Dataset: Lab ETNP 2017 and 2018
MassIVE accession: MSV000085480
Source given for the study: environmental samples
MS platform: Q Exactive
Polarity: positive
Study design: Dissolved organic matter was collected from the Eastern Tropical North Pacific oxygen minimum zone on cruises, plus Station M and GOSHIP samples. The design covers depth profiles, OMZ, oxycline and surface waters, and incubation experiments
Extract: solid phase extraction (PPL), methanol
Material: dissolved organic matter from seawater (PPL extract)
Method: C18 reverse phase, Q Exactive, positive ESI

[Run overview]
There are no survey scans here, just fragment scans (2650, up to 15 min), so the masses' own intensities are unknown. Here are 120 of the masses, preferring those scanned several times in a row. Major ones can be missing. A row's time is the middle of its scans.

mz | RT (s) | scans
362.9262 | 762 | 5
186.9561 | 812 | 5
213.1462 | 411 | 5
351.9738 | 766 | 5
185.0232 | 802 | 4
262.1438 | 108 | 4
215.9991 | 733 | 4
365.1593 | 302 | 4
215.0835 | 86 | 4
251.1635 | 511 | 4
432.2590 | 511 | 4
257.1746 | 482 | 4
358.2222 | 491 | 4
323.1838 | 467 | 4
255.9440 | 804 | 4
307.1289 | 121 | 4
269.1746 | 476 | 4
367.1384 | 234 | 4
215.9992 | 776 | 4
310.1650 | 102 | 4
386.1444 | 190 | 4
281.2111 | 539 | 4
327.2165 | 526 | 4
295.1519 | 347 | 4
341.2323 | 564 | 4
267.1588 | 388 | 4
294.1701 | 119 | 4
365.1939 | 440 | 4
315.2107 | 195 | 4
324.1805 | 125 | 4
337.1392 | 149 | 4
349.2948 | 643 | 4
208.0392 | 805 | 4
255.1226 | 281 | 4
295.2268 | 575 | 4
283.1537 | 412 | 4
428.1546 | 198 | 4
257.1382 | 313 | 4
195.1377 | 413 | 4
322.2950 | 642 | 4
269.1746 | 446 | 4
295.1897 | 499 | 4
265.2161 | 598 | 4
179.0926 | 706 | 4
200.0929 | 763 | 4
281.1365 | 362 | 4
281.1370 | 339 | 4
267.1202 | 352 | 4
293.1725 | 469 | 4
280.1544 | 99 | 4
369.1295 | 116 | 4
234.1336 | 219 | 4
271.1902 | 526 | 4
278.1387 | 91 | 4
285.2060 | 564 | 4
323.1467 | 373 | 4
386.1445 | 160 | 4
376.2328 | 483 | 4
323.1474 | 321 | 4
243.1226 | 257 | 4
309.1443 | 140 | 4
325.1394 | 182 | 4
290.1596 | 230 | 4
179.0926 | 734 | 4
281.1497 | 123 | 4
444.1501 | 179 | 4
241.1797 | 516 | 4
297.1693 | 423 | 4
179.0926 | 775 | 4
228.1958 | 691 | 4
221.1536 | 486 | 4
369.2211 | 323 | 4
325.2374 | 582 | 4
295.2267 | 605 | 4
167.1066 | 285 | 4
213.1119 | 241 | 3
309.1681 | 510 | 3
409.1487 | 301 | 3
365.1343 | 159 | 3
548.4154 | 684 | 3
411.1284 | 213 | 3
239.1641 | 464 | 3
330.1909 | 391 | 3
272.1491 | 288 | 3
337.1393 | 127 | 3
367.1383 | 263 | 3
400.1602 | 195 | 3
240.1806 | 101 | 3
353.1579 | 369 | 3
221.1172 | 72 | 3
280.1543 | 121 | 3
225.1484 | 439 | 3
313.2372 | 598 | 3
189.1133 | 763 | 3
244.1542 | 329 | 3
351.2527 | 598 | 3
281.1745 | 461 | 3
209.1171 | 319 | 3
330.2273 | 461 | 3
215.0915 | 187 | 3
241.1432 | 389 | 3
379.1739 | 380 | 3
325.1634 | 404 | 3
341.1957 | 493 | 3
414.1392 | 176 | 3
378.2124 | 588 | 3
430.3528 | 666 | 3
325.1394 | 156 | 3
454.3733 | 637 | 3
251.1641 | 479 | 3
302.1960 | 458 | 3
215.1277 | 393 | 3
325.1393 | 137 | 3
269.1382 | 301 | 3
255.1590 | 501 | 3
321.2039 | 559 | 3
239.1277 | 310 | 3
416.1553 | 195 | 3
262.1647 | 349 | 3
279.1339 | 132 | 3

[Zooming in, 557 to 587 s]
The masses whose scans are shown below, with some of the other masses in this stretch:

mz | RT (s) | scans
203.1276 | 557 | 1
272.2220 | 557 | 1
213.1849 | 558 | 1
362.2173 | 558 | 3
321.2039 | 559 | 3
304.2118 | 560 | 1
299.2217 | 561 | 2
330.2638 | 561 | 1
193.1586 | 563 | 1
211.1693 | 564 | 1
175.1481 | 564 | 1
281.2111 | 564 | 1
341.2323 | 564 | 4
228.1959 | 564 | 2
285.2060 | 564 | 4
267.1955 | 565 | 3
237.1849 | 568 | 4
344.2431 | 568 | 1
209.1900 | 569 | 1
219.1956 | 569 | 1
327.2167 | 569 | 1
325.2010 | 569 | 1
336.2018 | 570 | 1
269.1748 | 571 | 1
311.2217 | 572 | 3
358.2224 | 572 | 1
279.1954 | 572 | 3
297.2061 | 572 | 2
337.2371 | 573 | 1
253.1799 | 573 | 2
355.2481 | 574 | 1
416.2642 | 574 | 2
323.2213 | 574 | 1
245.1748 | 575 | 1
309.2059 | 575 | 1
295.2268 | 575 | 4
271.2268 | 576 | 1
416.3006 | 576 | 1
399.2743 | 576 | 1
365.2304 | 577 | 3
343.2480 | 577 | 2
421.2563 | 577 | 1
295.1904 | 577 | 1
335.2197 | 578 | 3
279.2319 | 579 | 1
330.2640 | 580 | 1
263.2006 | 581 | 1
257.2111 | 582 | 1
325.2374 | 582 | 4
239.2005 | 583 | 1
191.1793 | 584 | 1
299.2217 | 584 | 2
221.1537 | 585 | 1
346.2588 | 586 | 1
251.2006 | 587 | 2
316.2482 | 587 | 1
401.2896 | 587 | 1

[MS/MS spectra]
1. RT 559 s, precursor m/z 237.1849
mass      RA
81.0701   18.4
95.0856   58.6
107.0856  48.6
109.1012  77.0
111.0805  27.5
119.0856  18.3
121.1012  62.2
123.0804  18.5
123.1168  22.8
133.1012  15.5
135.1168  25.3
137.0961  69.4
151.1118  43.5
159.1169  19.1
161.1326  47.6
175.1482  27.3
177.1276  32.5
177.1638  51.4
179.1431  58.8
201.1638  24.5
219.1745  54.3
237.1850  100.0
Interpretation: Ion formula C15H25O2+; adduct and structure open. Confidence 1.00.
Fragment ions: 237.1850 C15H25O2+ (precursor); 219.1745 C15H23O+ (loss of H2O); 201.1638 C15H21+ (loss of 2 H2O); 179.1431 C12H19O+ (loss of C3H6O); 177.1638 C13H21+ (loss of C2H4O2); 177.1276 C12H17O+ (loss of C3H8O); 175.1482 C13H19+ (loss of C2H6O2); 161.1326 C12H17+ (loss of C3H8O2); 159.1169 C12H15+; 151.1118 C10H15O+ (loss of C5H10O); 135.1168 C10H15+ (loss of C5H10O2); 119.0856 C9H11+ (loss of C6H14O2); 111.0805 C7H11O+ (loss of C8H14O); 109.1012 C8H13+ (loss of C7H12O2); 107.0856 C8H11+ (loss of C7H14O2); 95.0856 C7H11+ (loss of C8H14O2); 81.0701 C6H9+ (loss of C9H16O2)

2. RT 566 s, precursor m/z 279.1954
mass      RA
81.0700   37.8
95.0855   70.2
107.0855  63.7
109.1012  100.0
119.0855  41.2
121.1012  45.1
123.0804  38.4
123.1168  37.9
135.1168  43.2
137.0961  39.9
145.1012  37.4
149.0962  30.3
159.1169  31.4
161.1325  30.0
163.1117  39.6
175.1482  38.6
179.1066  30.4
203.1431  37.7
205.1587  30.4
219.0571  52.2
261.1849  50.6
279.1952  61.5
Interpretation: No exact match. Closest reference: 5-hydroxyculmorin, CC1(C)C(O)CCC2(C)C3C(O)CC2(C)C(O)C31 ([M+H-H2O]+ 237.1849), shifted by +42.0106 (+C2H2O). That gives C17H27O3+. The scaffold is a hypothesis.
Fragment ions: 279.1952 C17H27O3+ (precursor); 261.1849 C17H25O2+ (loss of H2O); 203.1431 C14H19O+ (loss of C3H8O2); 179.1066 C11H15O2+ (loss of C6H12O); 175.1482 C13H19+ (loss of C4H8O3); 163.1117 C11H15O+ (loss of C6H12O2); 161.1325 C12H17+ (loss of C5H10O3); 159.1169 C12H15+ (loss of C5H12O3); 149.0962 C10H13O+ (loss of C7H14O2); 145.1012 C11H13+ (loss of C6H14O3); 135.1168 C10H15+ (loss of C7H12O3); 119.0855 C9H11+ (loss of C8H16O3); 109.1012 C8H13+ (loss of C9H14O3); 107.0855 C8H11+ (loss of C9H16O3); 95.0855 C7H11+ (loss of C10H16O3); 81.0700 C6H9+ (loss of C11H18O3)

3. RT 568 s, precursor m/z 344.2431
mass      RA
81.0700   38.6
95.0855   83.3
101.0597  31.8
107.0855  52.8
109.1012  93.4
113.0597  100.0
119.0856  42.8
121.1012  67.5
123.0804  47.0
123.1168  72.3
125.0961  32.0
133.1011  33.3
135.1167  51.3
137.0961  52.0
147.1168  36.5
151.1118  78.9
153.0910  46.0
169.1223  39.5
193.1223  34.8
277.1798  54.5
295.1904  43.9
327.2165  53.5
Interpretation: Ion formula C18H34NO5+; adduct and structure open. Confidence 1.00.
Fragment ions: 327.2165 C18H31O5+ (loss of NH3); 295.1904 C17H27O4+; 277.1798 C17H25O3+; 169.1223 C10H17O2+ (loss of C8H17NO3); 153.0910 C9H13O2+ (loss of C9H21NO3); 151.1118 C10H15O+ (loss of C8H19NO4); 147.1168 C11H15+; 135.1167 C10H15+; 125.0961 C8H13O+; 119.0856 C9H11+; 113.0597 C6H9O2+; 109.1012 C8H13+; 107.0855 C8H11+; 101.0597 C5H9O2+; 95.0855 C7H11+; 81.0700 C6H9+

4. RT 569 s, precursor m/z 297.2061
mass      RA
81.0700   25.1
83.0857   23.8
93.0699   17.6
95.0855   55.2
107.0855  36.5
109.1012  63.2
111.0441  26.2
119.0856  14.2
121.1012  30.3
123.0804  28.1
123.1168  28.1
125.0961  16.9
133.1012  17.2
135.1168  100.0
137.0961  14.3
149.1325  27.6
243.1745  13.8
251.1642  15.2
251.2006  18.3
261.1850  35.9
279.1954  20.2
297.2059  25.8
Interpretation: Ion formula C17H29O4+; adduct and structure open. Confidence 0.97.
Fragment ions: 297.2059 C17H29O4+ (precursor); 279.1954 C17H27O3+ (loss of H2O); 261.1850 C17H25O2+ (loss of 2 H2O); 251.2006 C16H27O2+ (loss of CH2O2); 251.1642 C15H23O3+ (loss of C2H6O); 243.1745 C17H23O+ (loss of 3 H2O); 149.1325 C11H17+ (loss of C6H12O4); 135.1168 C10H15+ (loss of C7H14O4); 125.0961 C8H13O+ (loss of C9H16O3); 119.0856 C9H11+ (loss of C8H18O4); 111.0441 C6H7O2+ (loss of C11H22O2); 109.1012 C8H13+ (loss of C9H16O4); 107.0855 C8H11+ (loss of C9H18O4); 95.0855 C7H11+; 93.0699 C7H9+; 83.0857 C6H11+; 81.0700 C6H9+

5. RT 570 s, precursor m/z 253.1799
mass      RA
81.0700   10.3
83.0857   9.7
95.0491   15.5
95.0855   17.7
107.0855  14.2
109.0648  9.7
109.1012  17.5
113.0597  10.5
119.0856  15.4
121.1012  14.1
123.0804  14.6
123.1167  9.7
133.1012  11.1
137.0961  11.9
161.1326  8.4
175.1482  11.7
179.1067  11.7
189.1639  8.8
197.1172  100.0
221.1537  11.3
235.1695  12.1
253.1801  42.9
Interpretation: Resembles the [M+H]+ spectrum of Nootkatone (C=C(C)C1CCC2=CC(=O)CC(C)C2(C)C1, m/z 219.1743); the precursor differs by +H2O2. Formula C15H24O3, [M+H]+. The link is tentative.
Fragment ions: 253.1801 C15H25O3+ (precursor); 235.1695 C15H23O2+ (loss of H2O); 197.1172 C11H17O3+ (loss of C4H8); 179.1067 C11H15O2+ (loss of C4H10O); 175.1482 C13H19+ (loss of C2H6O3); 161.1326 C12H17+ (loss of C3H8O3); 119.0856 C9H11+ (loss of C6H14O3); 113.0597 C6H9O2+ (loss of C9H16O); 109.1012 C8H13+ (loss of C7H12O3); 109.0648 C7H9O+ (loss of C8H16O2); 107.0855 C8H11+ (loss of C7H14O3); 95.0855 C7H11+ (loss of C8H14O3); 83.0857 C6H11+ (loss of C9H14O3); 81.0700 C6H9+ (loss of C9H16O3)

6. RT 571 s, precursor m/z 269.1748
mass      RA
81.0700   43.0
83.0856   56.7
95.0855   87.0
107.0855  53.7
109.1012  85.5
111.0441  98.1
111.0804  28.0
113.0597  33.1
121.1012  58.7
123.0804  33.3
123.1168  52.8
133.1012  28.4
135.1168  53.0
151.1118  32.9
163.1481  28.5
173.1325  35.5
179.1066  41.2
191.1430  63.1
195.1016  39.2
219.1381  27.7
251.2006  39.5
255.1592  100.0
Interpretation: Ion formula C15H25O4+; adduct and structure open. Confidence 1.00.
Fragment ions: 255.1592 C14H23O4+ (loss of CH2); 219.1381 C14H19O2+; 195.1016 C11H15O3+ (loss of C4H10O); 191.1430 C13H19O+ (loss of C2H6O3); 179.1066 C11H15O2+ (loss of C4H10O2); 173.1325 C13H17+; 163.1481 C12H19+ (loss of C3H6O4); 151.1118 C10H15O+ (loss of C5H10O3); 135.1168 C10H15+ (loss of C5H10O4); 113.0597 C6H9O2+ (loss of C9H16O2); 111.0804 C7H11O+ (loss of C8H14O3); 111.0441 C6H7O2+ (loss of C9H18O2); 109.1012 C8H13+ (loss of C7H12O4); 107.0855 C8H11+ (loss of C7H14O4); 95.0855 C7H11+ (loss of C8H14O4); 83.0856 C6H11+ (loss of C9H14O4); 81.0700 C6H9+ (loss of C9H16O4)

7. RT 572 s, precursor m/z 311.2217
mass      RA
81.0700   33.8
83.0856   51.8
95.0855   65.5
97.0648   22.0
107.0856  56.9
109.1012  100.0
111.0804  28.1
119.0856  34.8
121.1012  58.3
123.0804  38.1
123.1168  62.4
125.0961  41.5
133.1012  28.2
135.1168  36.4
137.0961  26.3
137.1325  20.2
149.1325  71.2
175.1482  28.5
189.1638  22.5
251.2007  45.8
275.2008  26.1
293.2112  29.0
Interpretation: Ion formula C18H31O4+; adduct and structure open. Confidence 1.00.
Fragment ions: 293.2112 C18H29O3+ (loss of H2O); 275.2008 C18H27O2+ (loss of 2 H2O); 251.2007 C16H27O2+ (loss of C2H4O2); 189.1638 C14H21+ (loss of C4H10O4); 175.1482 C13H19+ (loss of C5H12O4); 149.1325 C11H17+ (loss of C7H14O4); 137.1325 C10H17+ (loss of C8H14O4); 135.1168 C10H15+ (loss of C8H16O4); 125.0961 C8H13O+ (loss of C10H18O3); 119.0856 C9H11+ (loss of C9H20O4); 111.0804 C7H11O+; 109.1012 C8H13+; 107.0856 C8H11+; 97.0648 C6H9O+; 95.0855 C7H11+; 83.0856 C6H11+; 81.0700 C6H9+

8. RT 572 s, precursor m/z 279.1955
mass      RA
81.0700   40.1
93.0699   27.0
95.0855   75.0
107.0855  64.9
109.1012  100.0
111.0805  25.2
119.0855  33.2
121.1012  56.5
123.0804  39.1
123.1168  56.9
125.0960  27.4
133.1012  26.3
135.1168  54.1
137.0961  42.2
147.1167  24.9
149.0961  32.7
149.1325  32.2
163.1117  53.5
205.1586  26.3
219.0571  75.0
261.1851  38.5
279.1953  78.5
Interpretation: Ion formula C17H27O3+; adduct and structure open. Confidence 1.00.
Fragment ions: 279.1953 C17H27O3+ (precursor); 261.1851 C17H25O2+ (loss of H2O); 205.1586 C14H21O+ (loss of C3H6O2); 163.1117 C11H15O+ (loss of C6H12O2); 149.1325 C11H17+ (loss of C6H10O3); 149.0961 C10H13O+ (loss of C7H14O2); 147.1167 C11H15+ (loss of C6H12O3); 135.1168 C10H15+ (loss of C7H12O3); 125.0960 C8H13O+ (loss of C9H14O2); 119.0855 C9H11+ (loss of C8H16O3); 111.0805 C7H11O+ (loss of C10H16O2); 109.1012 C8H13+ (loss of C9H14O3); 107.0855 C8H11+ (loss of C9H16O3); 95.0855 C7H11+ (loss of C10H16O3); 93.0699 C7H9+ (loss of C10H18O3); 81.0700 C6H9+ (loss of C11H18O3)

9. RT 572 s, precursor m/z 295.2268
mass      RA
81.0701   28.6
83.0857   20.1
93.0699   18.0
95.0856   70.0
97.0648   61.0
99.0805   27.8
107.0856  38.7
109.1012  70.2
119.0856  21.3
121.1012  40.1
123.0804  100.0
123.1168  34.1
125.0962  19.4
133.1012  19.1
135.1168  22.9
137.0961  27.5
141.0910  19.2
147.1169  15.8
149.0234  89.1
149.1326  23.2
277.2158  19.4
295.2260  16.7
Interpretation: Ion formula C18H31O3+; adduct and structure open. Confidence 1.00.
Fragment ions: 295.2260 C18H31O3+ (precursor); 277.2158 C18H29O2+ (loss of H2O); 149.1326 C11H17+ (loss of C7H14O3); 147.1169 C11H15+ (loss of C7H16O3); 141.0910 C8H13O2+ (loss of C10H18O); 135.1168 C10H15+ (loss of C8H16O3); 125.0962 C8H13O+ (loss of C10H18O2); 119.0856 C9H11+ (loss of C9H20O3); 109.1012 C8H13+ (loss of C10H18O3); 107.0856 C8H11+ (loss of C10H20O3); 99.0805 C6H11O+ (loss of C12H20O2); 97.0648 C6H9O+ (loss of C12H22O2); 95.0856 C7H11+; 93.0699 C7H9+; 83.0857 C6H11+; 81.0701 C6H9+

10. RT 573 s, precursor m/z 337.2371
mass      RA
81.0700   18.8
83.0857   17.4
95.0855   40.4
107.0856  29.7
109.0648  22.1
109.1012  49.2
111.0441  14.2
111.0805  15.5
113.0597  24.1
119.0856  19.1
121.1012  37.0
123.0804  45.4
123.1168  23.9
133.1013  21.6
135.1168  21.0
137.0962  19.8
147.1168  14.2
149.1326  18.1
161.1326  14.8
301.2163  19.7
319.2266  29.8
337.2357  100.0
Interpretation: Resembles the [M+H-2H2O]+ spectrum of FA 18:2;O3 (m/z 293.2111); the precursor differs by +C2H4O. That gives C20H33O4+. Treat the relationship as a lead only.
Fragment ions: 337.2357 C20H33O4+ (precursor); 319.2266 C20H31O3+ (loss of H2O); 301.2163 C20H29O2+ (loss of 2 H2O); 161.1326 C12H17+ (loss of C8H16O4); 149.1326 C11H17+ (loss of C9H16O4); 147.1168 C11H15+ (loss of C9H18O4); 135.1168 C10H15+; 119.0856 C9H11+; 111.0805 C7H11O+; 109.1012 C8H13+; 109.0648 C7H9O+; 107.0856 C8H11+; 95.0855 C7H11+; 83.0857 C6H11+; 81.0700 C6H9+

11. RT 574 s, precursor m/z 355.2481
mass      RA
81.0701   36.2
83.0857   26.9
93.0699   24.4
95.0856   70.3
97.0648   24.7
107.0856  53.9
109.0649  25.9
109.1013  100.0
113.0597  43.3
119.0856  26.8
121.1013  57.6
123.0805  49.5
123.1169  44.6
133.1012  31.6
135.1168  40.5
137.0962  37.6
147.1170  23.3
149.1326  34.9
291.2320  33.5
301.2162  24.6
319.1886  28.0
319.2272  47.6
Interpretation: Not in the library, but it fragments like 6-Oxocativic acid (CC1=CC(=O)C2C(C)(C)CCCC2(C)C1CCC(C)CC(=O)O) offset by +34.0055 = +H2O2. So [M+H]+ of C20H34O5. The formula is firmer than the structure.
Fragment ions: 319.2272 C20H31O3+ (loss of 2 H2O); 291.2320 C19H31O2+ (loss of CH2O2 + H2O); 149.1326 C11H17+; 147.1170 C11H15+; 135.1168 C10H15+; 119.0856 C9H11+; 113.0597 C6H9O2+; 109.1013 C8H13+; 109.0649 C7H9O+; 107.0856 C8H11+; 97.0648 C6H9O+; 95.0856 C7H11+; 93.0699 C7H9+; 83.0857 C6H11+; 81.0701 C6H9+

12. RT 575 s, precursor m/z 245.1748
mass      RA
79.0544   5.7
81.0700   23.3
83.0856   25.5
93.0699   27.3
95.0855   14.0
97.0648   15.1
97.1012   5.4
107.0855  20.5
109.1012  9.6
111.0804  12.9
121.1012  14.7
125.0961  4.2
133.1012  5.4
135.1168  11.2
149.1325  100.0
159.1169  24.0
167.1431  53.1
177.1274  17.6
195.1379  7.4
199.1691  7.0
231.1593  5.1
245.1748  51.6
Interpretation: Ion C13H25O4+, likely [M+H]+ of C13H24O4; structure open. Confidence 0.98.
Chance of each structure for C13H24O4 [M+H]+: 12-methoxy-12-oxododecanoic acid, COC(=O)CCCCCCCCCCC(=O)O 10%; Brassylic acid, O=C(O)CCCCCCCCCCCC(=O)O 3%; other 87%
Fragment ions: 245.1748 C13H25O4+ (precursor); 231.1593 C12H23O4+ (loss of CH2); 199.1691 C12H23O2+ (loss of CH2O2); 195.1379 C12H19O2+; 177.1274 C12H17O+; 167.1431 C11H19O+ (loss of C2H6O3); 159.1169 C12H15+; 149.1325 C11H17+; 135.1168 C10H15+; 125.0961 C8H13O+ (loss of C5H12O3); 111.0804 C7H11O+ (loss of C6H14O3); 109.1012 C8H13+ (loss of C5H12O4); 107.0855 C8H11+; 97.1012 C7H13+ (loss of C6H12O4); 97.0648 C6H9O+ (loss of C7H16O3); 95.0855 C7H11+ (loss of C6H14O4); 93.0699 C7H9+; 83.0856 C6H11+ (loss of C7H14O4); 81.0700 C6H9+ (loss of C7H16O4); 79.0544 C6H7+

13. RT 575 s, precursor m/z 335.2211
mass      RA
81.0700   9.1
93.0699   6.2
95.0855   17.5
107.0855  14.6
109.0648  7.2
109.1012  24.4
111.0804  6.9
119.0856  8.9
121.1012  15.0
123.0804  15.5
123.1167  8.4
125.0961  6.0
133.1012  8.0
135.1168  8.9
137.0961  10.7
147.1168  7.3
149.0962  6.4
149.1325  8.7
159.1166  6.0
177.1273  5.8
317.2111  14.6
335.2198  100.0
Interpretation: Level 3: related to the [M+H]+ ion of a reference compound, CC1=C(CCC(C)CC(=O)O)C2(C)CCCC(C)(C)C2C(=O)C1, with +O -H2 (+13.9793 Da). Likely C20H30O4, observed as [M+H]+. Most simply CH2 oxidized to a carbonyl, position undetermined. The formula is firmer than the structure.
Fragment ions: 335.2198 C20H31O4+ (precursor); 317.2111 C20H29O3+ (loss of H2O); 177.1273 C12H17O+ (loss of C8H14O3); 159.1166 C12H15+ (loss of C8H16O4); 149.1325 C11H17+ (loss of C9H14O4); 149.0962 C10H13O+ (loss of C10H18O3); 147.1168 C11H15+ (loss of C9H16O4); 135.1168 C10H15+; 125.0961 C8H13O+; 119.0856 C9H11+; 109.1012 C8H13+; 109.0648 C7H9O+; 107.0855 C8H11+; 95.0855 C7H11+; 93.0699 C7H9+; 81.0700 C6H9+

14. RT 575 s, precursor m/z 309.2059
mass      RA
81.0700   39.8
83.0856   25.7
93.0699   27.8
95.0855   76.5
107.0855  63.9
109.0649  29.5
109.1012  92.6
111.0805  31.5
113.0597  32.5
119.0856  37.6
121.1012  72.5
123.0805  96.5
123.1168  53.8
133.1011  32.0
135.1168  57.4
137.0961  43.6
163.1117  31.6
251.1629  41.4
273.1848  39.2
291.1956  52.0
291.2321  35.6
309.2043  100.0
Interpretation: Ion formula C18H29O4+; adduct and structure open. Confidence 0.98.
Fragment ions: 309.2043 C18H29O4+ (precursor); 291.1956 C18H27O3+ (loss of H2O); 273.1848 C18H25O2+ (loss of 2 H2O); 163.1117 C11H15O+ (loss of C7H14O3); 135.1168 C10H15+ (loss of C8H14O4); 119.0856 C9H11+ (loss of C9H18O4); 113.0597 C6H9O2+ (loss of C12H20O2); 111.0805 C7H11O+ (loss of C11H18O3); 109.1012 C8H13+; 109.0649 C7H9O+; 107.0855 C8H11+; 95.0855 C7H11+; 93.0699 C7H9+; 83.0856 C6H11+; 81.0700 C6H9+

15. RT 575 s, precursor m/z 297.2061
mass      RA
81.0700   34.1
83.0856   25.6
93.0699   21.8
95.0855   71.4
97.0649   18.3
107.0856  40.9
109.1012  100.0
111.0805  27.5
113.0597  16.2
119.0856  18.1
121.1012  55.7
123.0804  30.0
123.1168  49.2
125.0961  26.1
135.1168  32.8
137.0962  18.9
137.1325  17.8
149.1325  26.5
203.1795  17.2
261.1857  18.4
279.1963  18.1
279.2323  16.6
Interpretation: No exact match. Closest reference: FA 17:2;O ([M+H-H2O]+ 265.2162), shifted by +31.9898 (+O2). Ion formula C17H29O4+. The formula is firmer than the structure.
Fragment ions: 279.1963 C17H27O3+ (loss of H2O); 261.1857 C17H25O2+ (loss of 2 H2O); 149.1325 C11H17+ (loss of C6H12O4); 137.1325 C10H17+ (loss of C7H12O4); 135.1168 C10H15+ (loss of C7H14O4); 119.0856 C9H11+ (loss of C8H18O4); 113.0597 C6H9O2+ (loss of C11H20O2); 111.0805 C7H11O+ (loss of C10H18O3); 109.1012 C8H13+ (loss of C9H16O4); 107.0856 C8H11+ (loss of C9H18O4); 97.0649 C6H9O+; 95.0855 C7H11+; 93.0699 C7H9+; 83.0856 C6H11+; 81.0700 C6H9+

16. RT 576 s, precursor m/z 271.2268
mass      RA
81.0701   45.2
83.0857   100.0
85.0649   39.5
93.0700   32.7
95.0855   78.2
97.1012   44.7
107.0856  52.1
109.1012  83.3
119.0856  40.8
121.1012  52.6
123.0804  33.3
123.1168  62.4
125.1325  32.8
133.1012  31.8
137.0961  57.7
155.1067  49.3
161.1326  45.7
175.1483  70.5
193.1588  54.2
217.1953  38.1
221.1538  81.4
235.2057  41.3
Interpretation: Ion C16H31O3+, likely [M+H]+ of C16H30O3; structure open. Confidence 0.88.
Fragment ions: 235.2057 C16H27O+ (loss of 2 H2O); 217.1953 C16H25+ (loss of 3 H2O); 193.1588 C13H21O+; 175.1483 C13H19+; 155.1067 C9H15O2+ (loss of C7H16O); 125.1325 C9H17+ (loss of C7H14O3); 119.0856 C9H11+; 109.1012 C8H13+ (loss of C8H18O3); 107.0856 C8H11+; 97.1012 C7H13+ (loss of C9H18O3); 95.0855 C7H11+ (loss of C9H20O3); 93.0700 C7H9+; 85.0649 C5H9O+ (loss of C11H22O2); 83.0857 C6H11+ (loss of C10H20O3); 81.0701 C6H9+ (loss of C10H22O3)

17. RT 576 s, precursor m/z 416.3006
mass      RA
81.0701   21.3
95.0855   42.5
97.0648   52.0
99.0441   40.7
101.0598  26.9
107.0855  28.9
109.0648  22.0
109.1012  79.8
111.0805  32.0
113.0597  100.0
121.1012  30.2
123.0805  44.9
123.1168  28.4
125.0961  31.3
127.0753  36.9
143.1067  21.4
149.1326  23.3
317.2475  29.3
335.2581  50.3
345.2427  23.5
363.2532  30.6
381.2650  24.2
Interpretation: Ion C22H42NO6+, likely [M+NH4]+ of C22H38O6; structure open. Confidence 0.90.
Fragment ions: 363.2532 C22H35O4+ (loss of 2 H2O + NH3); 345.2427 C22H33O3+; 335.2581 C21H35O3+; 317.2475 C21H33O2+; 149.1326 C11H17+; 143.1067 C8H15O2+; 127.0753 C7H11O2+; 125.0961 C8H13O+; 113.0597 C6H9O2+; 111.0805 C7H11O+; 109.1012 C8H13+; 109.0648 C7H9O+; 107.0855 C8H11+; 101.0598 C5H9O2+; 99.0441 C5H7O2+; 97.0648 C6H9O+; 95.0855 C7H11+; 81.0701 C6H9+

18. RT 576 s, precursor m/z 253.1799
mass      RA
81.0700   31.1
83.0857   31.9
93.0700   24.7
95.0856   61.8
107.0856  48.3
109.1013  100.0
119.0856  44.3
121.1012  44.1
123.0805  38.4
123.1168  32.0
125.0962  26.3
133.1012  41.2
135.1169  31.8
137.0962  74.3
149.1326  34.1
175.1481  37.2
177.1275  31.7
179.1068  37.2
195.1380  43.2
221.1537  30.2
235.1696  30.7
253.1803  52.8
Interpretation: Ion formula C15H25O3+; adduct and structure open. Confidence 1.00.
Fragment ions: 253.1803 C15H25O3+ (precursor); 235.1696 C15H23O2+ (loss of H2O); 221.1537 C14H21O2+ (loss of CH4O); 195.1380 C12H19O2+ (loss of C3H6O); 179.1068 C11H15O2+ (loss of C4H10O); 177.1275 C12H17O+ (loss of C3H8O2); 175.1481 C13H19+ (loss of C2H6O3); 149.1326 C11H17+ (loss of C4H8O3); 135.1169 C10H15+ (loss of C5H10O3); 125.0962 C8H13O+ (loss of C7H12O2); 119.0856 C9H11+ (loss of C6H14O3); 109.1013 C8H13+ (loss of C7H12O3); 107.0856 C8H11+ (loss of C7H14O3); 95.0856 C7H11+ (loss of C8H14O3); 93.0700 C7H9+ (loss of C8H16O3); 83.0857 C6H11+ (loss of C9H14O3); 81.0700 C6H9+ (loss of C9H16O3)

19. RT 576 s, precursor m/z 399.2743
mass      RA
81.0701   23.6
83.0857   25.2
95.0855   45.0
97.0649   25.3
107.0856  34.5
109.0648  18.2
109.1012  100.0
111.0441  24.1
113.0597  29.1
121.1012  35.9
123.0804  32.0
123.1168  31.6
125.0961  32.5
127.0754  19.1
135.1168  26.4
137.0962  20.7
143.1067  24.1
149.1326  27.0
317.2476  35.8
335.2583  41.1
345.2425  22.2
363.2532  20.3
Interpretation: Comes out with scan 17, and the two masses fit one molecule, C22H38O6, as [M+NH4]+ there and [M+H]+ here. That would make the ion C22H39O6+.
Fragment ions: 363.2532 C22H35O4+ (loss of 2 H2O); 345.2425 C22H33O3+ (loss of 3 H2O); 335.2583 C21H35O3+ (loss of CH2O2 + H2O); 317.2476 C21H33O2+; 149.1326 C11H17+; 143.1067 C8H15O2+; 135.1168 C10H15+; 127.0754 C7H11O2+; 125.0961 C8H13O+; 113.0597 C6H9O2+; 111.0441 C6H7O2+; 109.1012 C8H13+; 109.0648 C7H9O+; 107.0856 C8H11+; 97.0649 C6H9O+; 95.0855 C7H11+; 83.0857 C6H11+; 81.0701 C6H9+

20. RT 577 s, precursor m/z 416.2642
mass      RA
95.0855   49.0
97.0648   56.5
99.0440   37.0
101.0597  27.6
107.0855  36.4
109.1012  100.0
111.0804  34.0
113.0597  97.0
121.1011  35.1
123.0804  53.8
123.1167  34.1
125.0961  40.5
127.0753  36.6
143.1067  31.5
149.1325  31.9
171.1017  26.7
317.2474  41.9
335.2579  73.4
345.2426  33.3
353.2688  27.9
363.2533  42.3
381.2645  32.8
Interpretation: Ion C21H38NO7+, likely [M+NH4]+ of C21H34O7; structure open. Confidence 0.78.
Fragment ions: 171.1017 C9H15O3+; 149.1325 C11H17+; 143.1067 C8H15O2+; 127.0753 C7H11O2+; 125.0961 C8H13O+; 113.0597 C6H9O2+; 111.0804 C7H11O+; 109.1012 C8H13+; 107.0855 C8H11+; 101.0597 C5H9O2+; 99.0440 C5H7O2+; 97.0648 C6H9O+; 95.0855 C7H11+

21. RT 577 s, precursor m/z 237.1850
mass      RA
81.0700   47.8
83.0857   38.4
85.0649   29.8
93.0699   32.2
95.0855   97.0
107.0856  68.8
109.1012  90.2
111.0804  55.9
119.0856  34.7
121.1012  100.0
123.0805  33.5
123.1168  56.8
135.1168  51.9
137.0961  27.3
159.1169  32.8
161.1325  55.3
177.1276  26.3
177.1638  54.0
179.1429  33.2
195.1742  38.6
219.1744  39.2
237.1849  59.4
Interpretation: Ion formula C15H25O2+; adduct and structure open. Confidence 1.00. Class: Prenol lipids.
Fragment ions: 237.1849 C15H25O2+ (precursor); 219.1744 C15H23O+ (loss of H2O); 195.1742 C13H23O+ (loss of C2H2O); 179.1429 C12H19O+ (loss of C3H6O); 177.1638 C13H21+ (loss of C2H4O2); 177.1276 C12H17O+ (loss of C3H8O); 161.1325 C12H17+ (loss of C3H8O2); 159.1169 C12H15+; 135.1168 C10H15+ (loss of C5H10O2); 119.0856 C9H11+ (loss of C6H14O2); 111.0804 C7H11O+ (loss of C8H14O); 109.1012 C8H13+ (loss of C7H12O2); 107.0856 C8H11+ (loss of C7H14O2); 95.0855 C7H11+ (loss of C8H14O2); 93.0699 C7H9+ (loss of C8H16O2); 85.0649 C5H9O+ (loss of C10H16O); 83.0857 C6H11+ (loss of C9H14O2); 81.0700 C6H9+ (loss of C9H16O2)

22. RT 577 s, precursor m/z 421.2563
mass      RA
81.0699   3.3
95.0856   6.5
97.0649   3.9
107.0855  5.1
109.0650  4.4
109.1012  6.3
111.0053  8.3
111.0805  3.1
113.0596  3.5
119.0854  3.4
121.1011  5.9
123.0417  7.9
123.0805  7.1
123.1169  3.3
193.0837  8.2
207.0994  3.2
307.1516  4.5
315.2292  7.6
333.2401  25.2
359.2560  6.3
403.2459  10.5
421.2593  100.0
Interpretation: Appears at about the same time as scan 17, and the two masses fit one molecule, C22H38O6, as [M+NH4]+ there and [M+Na]+ here. Without that clue: Formula candidates: C22H38NaO6+ 0.48. Precursor loses H2O to 403.2459. Fragments with one fitting formula: 119.0854 C9H11+, 113.0596 C6H9O2+, 111.0805 C7H11O+, 109.1012 C8H13+, 109.0650 C7H9O+, 107.0855 C8H11+, 97.0649 C6H9O+, 95.0856 C7H11+, 81.0699 C6H9+.

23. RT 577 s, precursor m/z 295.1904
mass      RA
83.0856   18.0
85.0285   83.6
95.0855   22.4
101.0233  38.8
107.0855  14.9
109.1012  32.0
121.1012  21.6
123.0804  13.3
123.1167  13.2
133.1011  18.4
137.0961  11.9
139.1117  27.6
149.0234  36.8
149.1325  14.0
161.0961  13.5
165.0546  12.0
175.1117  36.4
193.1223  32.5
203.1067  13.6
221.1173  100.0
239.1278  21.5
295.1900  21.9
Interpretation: Ion C17H27O4+, likely [M+H]+ of C17H26O4; structure open. Confidence 0.83.
Fragment ions: 295.1900 C17H27O4+ (precursor); 239.1278 C13H19O4+ (loss of C4H8); 221.1173 C13H17O3+ (loss of C4H10O); 193.1223 C12H17O2+ (loss of C5H10O2); 175.1117 C12H15O+ (loss of C5H12O3); 165.0546 C9H9O3+ (loss of C8H18O); 161.0961 C11H13O+ (loss of C6H14O3); 149.1325 C11H17+ (loss of C6H10O4); 149.0234 C8H5O3+; 139.1117 C9H15O+ (loss of C8H12O3); 109.1012 C8H13+ (loss of C9H14O4); 107.0855 C8H11+ (loss of C9H16O4); 101.0233 C4H5O3+ (loss of C13H22O); 95.0855 C7H11+; 85.0285 C4H5O2+; 83.0856 C6H11+

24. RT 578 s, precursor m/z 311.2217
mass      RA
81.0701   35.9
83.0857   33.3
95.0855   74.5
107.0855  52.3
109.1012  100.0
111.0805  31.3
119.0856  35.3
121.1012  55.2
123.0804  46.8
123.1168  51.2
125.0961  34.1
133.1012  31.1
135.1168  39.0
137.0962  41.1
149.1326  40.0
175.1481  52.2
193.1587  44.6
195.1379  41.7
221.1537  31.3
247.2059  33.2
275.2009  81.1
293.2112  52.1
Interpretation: Ion formula C18H31O4+; adduct and structure open. Confidence 1.00.
Fragment ions: 293.2112 C18H29O3+ (loss of H2O); 275.2009 C18H27O2+ (loss of 2 H2O); 247.2059 C17H27O+ (loss of CH2O2 + H2O); 221.1537 C14H21O2+ (loss of C4H10O2); 195.1379 C12H19O2+ (loss of C6H12O2); 193.1587 C13H21O+ (loss of C5H10O3); 175.1481 C13H19+ (loss of C5H12O4); 149.1326 C11H17+ (loss of C7H14O4); 135.1168 C10H15+ (loss of C8H16O4); 125.0961 C8H13O+ (loss of C10H18O3); 119.0856 C9H11+ (loss of C9H20O4); 111.0805 C7H11O+; 109.1012 C8H13+; 107.0855 C8H11+; 95.0855 C7H11+; 83.0857 C6H11+; 81.0701 C6H9+

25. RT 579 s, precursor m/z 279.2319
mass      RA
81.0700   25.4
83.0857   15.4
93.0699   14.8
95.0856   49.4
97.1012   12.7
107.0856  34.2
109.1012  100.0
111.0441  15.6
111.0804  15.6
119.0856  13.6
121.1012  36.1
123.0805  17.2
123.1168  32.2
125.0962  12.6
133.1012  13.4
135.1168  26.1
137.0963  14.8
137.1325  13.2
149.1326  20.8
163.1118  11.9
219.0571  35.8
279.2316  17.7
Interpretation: Ion formula C18H31O2+; adduct and structure open. Confidence 1.00.
Fragment ions: 279.2316 C18H31O2+ (precursor); 163.1118 C11H15O+ (loss of C7H16O); 149.1326 C11H17+ (loss of C7H14O2); 137.1325 C10H17+ (loss of C8H14O2); 135.1168 C10H15+ (loss of C8H16O2); 125.0962 C8H13O+ (loss of C10H18O); 119.0856 C9H11+ (loss of C9H20O2); 111.0804 C7H11O+ (loss of C11H20O); 111.0441 C6H7O2+ (loss of C12H24); 109.1012 C8H13+ (loss of C10H18O2); 107.0856 C8H11+ (loss of C10H20O2); 97.1012 C7H13+ (loss of C11H18O2); 95.0856 C7H11+ (loss of C11H20O2); 93.0699 C7H9+ (loss of C11H22O2); 83.0857 C6H11+ (loss of C12H20O2); 81.0700 C6H9+ (loss of C12H22O2)

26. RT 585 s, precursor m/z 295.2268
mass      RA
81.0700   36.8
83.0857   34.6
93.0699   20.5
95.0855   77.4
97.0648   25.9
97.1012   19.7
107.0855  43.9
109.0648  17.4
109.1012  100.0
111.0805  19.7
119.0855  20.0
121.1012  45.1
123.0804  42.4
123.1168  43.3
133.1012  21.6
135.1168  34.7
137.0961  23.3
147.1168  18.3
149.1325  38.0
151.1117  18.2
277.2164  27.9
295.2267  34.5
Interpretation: Ion formula C18H31O3+; adduct and structure open. Confidence 1.00.
Fragment ions: 295.2267 C18H31O3+ (precursor); 277.2164 C18H29O2+ (loss of H2O); 151.1117 C10H15O+ (loss of C8H16O2); 149.1325 C11H17+ (loss of C7H14O3); 147.1168 C11H15+ (loss of C7H16O3); 135.1168 C10H15+ (loss of C8H16O3); 119.0855 C9H11+ (loss of C9H20O3); 111.0805 C7H11O+ (loss of C11H20O2); 109.1012 C8H13+ (loss of C10H18O3); 109.0648 C7H9O+ (loss of C11H22O2); 107.0855 C8H11+ (loss of C10H20O3); 97.1012 C7H13+ (loss of C11H18O3); 97.0648 C6H9O+ (loss of C12H22O2); 95.0855 C7H11+; 93.0699 C7H9+; 83.0857 C6H11+; 81.0700 C6H9+

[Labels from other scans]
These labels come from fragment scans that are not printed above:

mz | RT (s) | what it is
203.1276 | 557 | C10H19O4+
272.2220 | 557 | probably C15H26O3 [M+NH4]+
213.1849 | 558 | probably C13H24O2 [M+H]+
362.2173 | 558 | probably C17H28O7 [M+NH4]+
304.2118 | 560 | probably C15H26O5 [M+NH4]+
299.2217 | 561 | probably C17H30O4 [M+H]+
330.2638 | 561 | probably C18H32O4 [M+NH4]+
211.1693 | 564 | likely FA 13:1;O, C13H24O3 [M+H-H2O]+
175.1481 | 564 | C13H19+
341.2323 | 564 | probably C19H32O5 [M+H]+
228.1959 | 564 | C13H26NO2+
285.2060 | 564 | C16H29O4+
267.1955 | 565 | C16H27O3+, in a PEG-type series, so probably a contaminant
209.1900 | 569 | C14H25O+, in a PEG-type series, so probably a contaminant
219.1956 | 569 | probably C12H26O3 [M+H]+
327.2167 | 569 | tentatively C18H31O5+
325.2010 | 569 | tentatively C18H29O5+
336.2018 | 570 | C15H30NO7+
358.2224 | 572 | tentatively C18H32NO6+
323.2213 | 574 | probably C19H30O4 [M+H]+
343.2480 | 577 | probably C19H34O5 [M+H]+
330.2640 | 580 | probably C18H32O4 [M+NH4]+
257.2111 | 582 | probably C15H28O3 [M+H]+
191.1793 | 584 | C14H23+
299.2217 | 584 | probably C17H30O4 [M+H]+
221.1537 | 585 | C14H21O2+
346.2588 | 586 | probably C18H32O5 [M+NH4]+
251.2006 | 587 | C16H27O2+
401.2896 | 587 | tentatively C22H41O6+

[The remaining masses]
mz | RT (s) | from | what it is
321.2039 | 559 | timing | probably [M+Na]+ of the molecule that gives 299.2217 (C17H30O4)
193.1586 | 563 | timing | probably [M+H-2H2O]+ of the molecule that gives 211.1693 (likely FA 13:1;O)
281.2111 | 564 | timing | probably [M+H-H2O]+ of the molecule that gives 299.2217 (C17H30O4)
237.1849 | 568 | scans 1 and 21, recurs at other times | C15H25O2+ (perhaps background, or a peak's tail)
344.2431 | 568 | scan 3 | C18H34NO5+
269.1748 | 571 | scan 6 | C15H25O4+
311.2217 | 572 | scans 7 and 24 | C18H31O4+, in a PEG-type series, so probably a contaminant
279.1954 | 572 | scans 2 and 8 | C17H27O3+
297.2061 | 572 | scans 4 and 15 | C17H29O4+
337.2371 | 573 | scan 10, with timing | probably [M+H-H2O]+ of the molecule that gives 355.2481 (C20H34O5), in a PEG-type series, so probably a contaminant
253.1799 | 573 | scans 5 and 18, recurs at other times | probably C15H24O3 [M+H]+ (perhaps background, or a peak's tail)
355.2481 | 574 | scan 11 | probably C20H34O5 [M+H]+, in a PEG-type series, so probably a contaminant
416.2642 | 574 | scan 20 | probably C21H34O7 [M+NH4]+
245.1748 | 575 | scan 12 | probably C13H24O4 [M+H]+
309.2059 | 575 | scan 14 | C18H29O4+
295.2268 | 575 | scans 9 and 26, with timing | probably [M+H-H2O]+ of the molecule that gives 330.2640 (C18H32O4)
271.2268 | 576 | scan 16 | probably C16H30O3 [M+H]+
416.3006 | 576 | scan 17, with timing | probably [M+NH4]+ of the molecule that gives 399.2743 (C22H38O6), in a PEG-type series, so probably a contaminant
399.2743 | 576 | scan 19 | probably C22H38O6 [M+H]+, in a PEG-type series, so probably a contaminant
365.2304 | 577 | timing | probably [M+Na]+ of the molecule that gives 343.2480 (C19H34O5)
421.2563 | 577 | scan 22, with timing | probably [M+Na]+ of the molecule that gives 399.2743 (C22H38O6), in a PEG-type series, so probably a contaminant
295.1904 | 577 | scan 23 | probably C17H26O4 [M+H]+
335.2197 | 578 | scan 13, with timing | probably C20H30O4 [M+H]+, though it may just be [M+Na]+ of the molecule that gives 330.2640 (C18H32O4)
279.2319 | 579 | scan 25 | C18H31O2+
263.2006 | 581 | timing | probably [M+H-2H2O]+ of the molecule that gives 299.2217 (C17H30O4)
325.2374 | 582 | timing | probably [M+H-H2O]+ of the molecule that gives 343.2480 (C19H34O5)
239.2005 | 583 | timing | probably [M+H-H2O]+ of the molecule that gives 257.2111 (C15H28O3)
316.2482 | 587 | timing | probably [M+NH4]+ of the molecule that gives 299.2217 (C17H30O4)

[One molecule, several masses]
- At 561 s, 3 masses probably come from one molecule, C17H30O4: 299.2217 [M+H]+, 321.2039 [M+Na]+ and 281.2111 [M+H-H2O]+.
- At 564 s, 2 masses probably come from one molecule, likely FA 13:1;O (C13H24O3): 211.1693 [M+H-H2O]+ and 193.1586 [M+H-2H2O]+.
- At 574 s, 2 masses probably come from one molecule, C20H34O5, in a PEG-type series, so probably a contaminant: 355.2481 [M+H]+ and 337.2371 [M+H-H2O]+.
- At 576 s, 3 masses probably come from one molecule, C22H38O6, in a PEG-type series, so probably a contaminant: 399.2743 [M+H]+, 421.2563 [M+Na]+ and 416.3006 [M+NH4]+.
- At 577 s, 3 masses probably come from one molecule, C19H34O5: 343.2480 [M+H]+, 365.2304 [M+Na]+ and 325.2374 [M+H-H2O]+.
- At 580 s, 2 masses probably come from one molecule, C18H32O4: 330.2640 [M+NH4]+ and 295.2268 [M+H-H2O]+.
- At 582 s, 2 masses probably come from one molecule, C15H28O3: 257.2111 [M+H]+ and 239.2005 [M+H-H2O]+.
- At 584 s, 3 masses probably come from one molecule, C17H30O4: 299.2217 [M+H]+, 316.2482 [M+NH4]+ and 263.2006 [M+H-2H2O]+.